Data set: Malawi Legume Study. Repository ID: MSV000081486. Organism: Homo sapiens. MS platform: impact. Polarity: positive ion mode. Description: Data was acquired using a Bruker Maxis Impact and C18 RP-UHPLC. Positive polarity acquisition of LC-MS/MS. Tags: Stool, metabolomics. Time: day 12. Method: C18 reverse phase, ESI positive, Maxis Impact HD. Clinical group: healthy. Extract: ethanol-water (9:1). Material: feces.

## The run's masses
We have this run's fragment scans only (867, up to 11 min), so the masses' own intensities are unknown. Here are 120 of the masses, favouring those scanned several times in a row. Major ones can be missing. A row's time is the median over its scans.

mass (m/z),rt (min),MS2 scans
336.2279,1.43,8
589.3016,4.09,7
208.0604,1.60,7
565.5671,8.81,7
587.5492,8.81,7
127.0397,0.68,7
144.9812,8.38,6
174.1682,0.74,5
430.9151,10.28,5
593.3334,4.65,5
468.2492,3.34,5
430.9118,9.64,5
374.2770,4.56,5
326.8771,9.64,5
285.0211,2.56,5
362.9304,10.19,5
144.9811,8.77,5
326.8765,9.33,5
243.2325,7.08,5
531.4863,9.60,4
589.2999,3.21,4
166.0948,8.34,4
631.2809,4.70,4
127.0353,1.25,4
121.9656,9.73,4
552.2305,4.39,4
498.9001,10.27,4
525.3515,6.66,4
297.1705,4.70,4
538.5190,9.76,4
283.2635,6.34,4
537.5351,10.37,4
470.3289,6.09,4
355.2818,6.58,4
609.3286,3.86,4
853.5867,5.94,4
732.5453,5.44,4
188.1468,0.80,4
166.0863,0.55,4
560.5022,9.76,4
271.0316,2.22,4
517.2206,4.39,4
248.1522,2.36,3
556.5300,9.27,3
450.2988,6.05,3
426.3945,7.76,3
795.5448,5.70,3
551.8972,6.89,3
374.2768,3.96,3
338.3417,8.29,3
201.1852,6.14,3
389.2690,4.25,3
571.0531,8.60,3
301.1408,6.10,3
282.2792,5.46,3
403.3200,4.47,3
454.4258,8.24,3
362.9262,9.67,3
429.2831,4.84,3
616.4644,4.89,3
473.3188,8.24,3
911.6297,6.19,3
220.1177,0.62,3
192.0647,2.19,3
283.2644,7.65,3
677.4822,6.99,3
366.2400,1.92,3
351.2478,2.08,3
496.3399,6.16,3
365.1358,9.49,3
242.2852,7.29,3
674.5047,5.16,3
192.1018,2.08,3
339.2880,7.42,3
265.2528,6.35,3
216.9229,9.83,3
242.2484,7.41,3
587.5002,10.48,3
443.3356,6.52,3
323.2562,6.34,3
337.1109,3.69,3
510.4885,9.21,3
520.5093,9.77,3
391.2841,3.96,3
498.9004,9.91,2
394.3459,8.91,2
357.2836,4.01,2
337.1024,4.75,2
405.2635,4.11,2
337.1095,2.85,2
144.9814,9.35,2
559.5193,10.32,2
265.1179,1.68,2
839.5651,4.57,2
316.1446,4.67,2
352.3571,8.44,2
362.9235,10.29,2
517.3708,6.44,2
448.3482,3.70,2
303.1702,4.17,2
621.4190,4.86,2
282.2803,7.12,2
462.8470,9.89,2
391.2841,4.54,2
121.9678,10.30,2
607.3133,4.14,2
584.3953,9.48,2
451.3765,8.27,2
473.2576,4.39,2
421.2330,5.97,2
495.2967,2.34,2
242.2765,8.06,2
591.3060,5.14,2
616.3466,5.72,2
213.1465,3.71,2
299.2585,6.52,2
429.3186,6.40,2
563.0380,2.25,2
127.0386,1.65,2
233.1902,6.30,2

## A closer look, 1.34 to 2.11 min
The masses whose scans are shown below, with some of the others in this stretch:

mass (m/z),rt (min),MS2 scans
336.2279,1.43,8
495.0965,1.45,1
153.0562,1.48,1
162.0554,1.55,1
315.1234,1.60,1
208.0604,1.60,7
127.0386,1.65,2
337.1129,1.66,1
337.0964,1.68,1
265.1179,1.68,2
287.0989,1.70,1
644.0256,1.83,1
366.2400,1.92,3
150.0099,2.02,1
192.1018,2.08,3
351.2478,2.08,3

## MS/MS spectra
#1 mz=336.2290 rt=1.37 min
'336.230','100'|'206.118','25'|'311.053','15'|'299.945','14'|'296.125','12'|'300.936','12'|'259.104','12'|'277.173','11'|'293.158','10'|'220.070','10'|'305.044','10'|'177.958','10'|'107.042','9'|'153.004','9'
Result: The ion is C18H30N3O3+. A better scan would help confirm this.

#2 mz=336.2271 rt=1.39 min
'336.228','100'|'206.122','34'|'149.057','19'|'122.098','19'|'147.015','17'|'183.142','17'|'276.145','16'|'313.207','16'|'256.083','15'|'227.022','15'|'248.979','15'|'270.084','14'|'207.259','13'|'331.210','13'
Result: Best ion formula, uncertain: C18H30N3O3+. A better scan would help confirm this. Much of the strong signal is not assigned to this ion.

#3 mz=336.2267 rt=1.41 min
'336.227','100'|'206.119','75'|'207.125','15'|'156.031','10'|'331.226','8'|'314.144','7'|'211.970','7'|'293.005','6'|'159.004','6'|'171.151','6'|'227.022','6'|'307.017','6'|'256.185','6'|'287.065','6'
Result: Likely formula C18H29N3O3 ([M+H]+, ion C18H30N3O3+). Likely class: Phenols. A better scan would help confirm this.
Candidates for C18H29N3O3 [M+H]+, with the chance of each: CC(=O)NCCCCNCCCNC(=O)CCc1ccc(O)cc1 (in silico), p=0.18; none of these, p=0.82
Peak formulas, by exact mass: 171.151 C9H19N2O+; 206.119 C12H16NO2+; 336.227 C18H30N3O3+ precursor

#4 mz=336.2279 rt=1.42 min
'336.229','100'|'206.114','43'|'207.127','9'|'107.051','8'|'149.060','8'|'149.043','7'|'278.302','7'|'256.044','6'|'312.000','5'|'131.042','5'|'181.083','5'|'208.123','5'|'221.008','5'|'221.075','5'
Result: The ion is C18H30N3O3+. A better scan would help confirm this.

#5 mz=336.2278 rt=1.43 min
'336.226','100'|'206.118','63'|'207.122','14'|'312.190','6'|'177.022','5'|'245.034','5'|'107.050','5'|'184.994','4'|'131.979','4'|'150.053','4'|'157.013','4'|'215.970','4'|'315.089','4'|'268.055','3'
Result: Likely formula C18H29N3O3 ([M+H]+, ion C18H30N3O3+). Likely class: Phenols. A better scan would help confirm this.
Candidates for C18H29N3O3 [M+H]+, with the chance of each: CC(=O)NCCCCNCCCNC(=O)CCc1ccc(O)cc1 (in silico), p=0.20; none of these, p=0.80
Peak formulas, by exact mass: 107.050 C7H7O+; 206.118 C12H16NO2+; 336.226 C18H30N3O3+ precursor

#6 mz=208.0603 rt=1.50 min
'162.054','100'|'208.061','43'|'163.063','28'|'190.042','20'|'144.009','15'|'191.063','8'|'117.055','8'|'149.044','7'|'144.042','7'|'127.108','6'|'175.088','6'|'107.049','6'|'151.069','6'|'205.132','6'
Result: Likely formula C10H9NO4 ([M+H]+, ion C10H10NO4+).
Peak formulas, by exact mass: 107.049 C7H7O+; 162.054 C9H8NO2+; 208.061 C10H10NO4+ precursor

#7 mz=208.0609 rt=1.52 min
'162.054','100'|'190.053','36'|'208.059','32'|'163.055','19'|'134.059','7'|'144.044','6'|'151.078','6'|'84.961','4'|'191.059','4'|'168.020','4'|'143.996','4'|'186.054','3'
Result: Likely formula C10H9NO4 ([M+H]+, ion C10H10NO4+). A better scan would help confirm this.
Peak formulas, by exact mass: 134.059 C8H8NO+; 144.044 C9H6NO+; 162.054 C9H8NO2+; 208.059 C10H10NO4+ precursor

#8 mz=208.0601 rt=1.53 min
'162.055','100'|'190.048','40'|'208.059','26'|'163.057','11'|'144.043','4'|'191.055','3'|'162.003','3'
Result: Likely formula C10H9NO4 ([M+H]+, ion C10H10NO4+). A better scan would help confirm this.
Peak formulas, by exact mass: 162.055 C9H8NO2+; 208.059 C10H10NO4+ precursor

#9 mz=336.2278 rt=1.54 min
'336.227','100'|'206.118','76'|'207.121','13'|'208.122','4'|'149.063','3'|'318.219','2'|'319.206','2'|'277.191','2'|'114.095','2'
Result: Best ion formula, uncertain: C18H30N3O3+. A better scan would help confirm this.
Peak formulas, by exact mass: 206.118 C12H16NO2+; 336.227 C18H30N3O3+ precursor

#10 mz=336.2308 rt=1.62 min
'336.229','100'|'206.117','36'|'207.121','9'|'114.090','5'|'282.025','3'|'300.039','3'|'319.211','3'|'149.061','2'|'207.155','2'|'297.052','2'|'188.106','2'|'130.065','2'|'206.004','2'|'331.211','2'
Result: Likely formula C18H29N3O3 ([M+H]+, ion C18H30N3O3+). A better scan would help confirm this.
Candidates for C18H29N3O3 [M+H]+, with the chance of each: CC(=O)NCCCCNCCCNC(=O)CCc1ccc(O)cc1 (in silico), p=0.16; none of these, p=0.84
Peak formulas, by exact mass: 130.065 C9H8N+; 149.061 C9H9O2+; 188.106 C12H14NO+; 206.117 C12H16NO2+; 336.229 C18H30N3O3+ precursor

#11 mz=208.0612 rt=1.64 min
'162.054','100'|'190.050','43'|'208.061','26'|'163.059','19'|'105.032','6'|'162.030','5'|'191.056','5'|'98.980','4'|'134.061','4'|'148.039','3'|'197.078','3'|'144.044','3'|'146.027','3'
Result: Likely formula C10H9NO4 ([M+H]+, ion C10H10NO4+). A better scan would help confirm this.
Peak formulas, by exact mass: 105.032 C7H5O+; 134.061 C8H8NO+; 162.054 C9H8NO2+; 190.050 C10H8NO3+; 208.061 C10H10NO4+ precursor

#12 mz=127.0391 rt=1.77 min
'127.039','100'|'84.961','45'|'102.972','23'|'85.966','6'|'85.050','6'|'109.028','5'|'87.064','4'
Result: Best ion formula, uncertain: C6H7O3+.

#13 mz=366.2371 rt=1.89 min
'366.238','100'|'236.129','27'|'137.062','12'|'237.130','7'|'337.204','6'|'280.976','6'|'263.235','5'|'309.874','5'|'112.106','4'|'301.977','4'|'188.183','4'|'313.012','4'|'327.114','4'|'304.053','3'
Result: The ion is C19H32N3O4+. A better scan would help confirm this.

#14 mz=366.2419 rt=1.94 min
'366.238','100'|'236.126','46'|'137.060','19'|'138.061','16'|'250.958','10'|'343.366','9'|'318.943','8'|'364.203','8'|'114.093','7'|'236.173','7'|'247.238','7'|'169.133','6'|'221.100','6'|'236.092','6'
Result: Best ion formula, uncertain: C19H32N3O4+. A better scan would help confirm this.

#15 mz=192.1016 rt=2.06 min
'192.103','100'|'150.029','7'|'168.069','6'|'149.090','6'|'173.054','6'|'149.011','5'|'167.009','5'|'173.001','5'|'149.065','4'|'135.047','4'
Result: Best ion formula, uncertain: C11H14NO2+. A better scan would help confirm this.

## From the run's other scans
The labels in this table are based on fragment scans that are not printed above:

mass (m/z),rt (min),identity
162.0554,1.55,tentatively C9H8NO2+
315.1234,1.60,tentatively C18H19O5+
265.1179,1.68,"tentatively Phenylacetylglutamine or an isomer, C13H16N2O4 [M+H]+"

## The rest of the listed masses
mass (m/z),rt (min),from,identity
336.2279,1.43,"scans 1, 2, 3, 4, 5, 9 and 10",probably C18H29N3O3 [M+H]+
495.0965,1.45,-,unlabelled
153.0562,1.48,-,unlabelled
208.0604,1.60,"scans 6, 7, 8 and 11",probably C10H9NO4 [M+H]+
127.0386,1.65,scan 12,tentatively C6H7O3+
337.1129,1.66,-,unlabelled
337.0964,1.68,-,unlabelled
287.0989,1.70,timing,probably [M+Na]+ of the molecule that gives 265.1179 (tentatively Phenylacetylglutamine or an isomer)
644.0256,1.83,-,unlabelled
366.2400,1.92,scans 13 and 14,probably C19H32N3O4+
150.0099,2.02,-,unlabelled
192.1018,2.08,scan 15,tentatively C11H14NO2+
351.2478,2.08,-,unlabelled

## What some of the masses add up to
- At 1.68 min, 2 masses probably come from one molecule, tentatively Phenylacetylglutamine or an isomer (C13H16N2O4): 265.1179 [M+H]+ and 287.0989 [M+Na]+.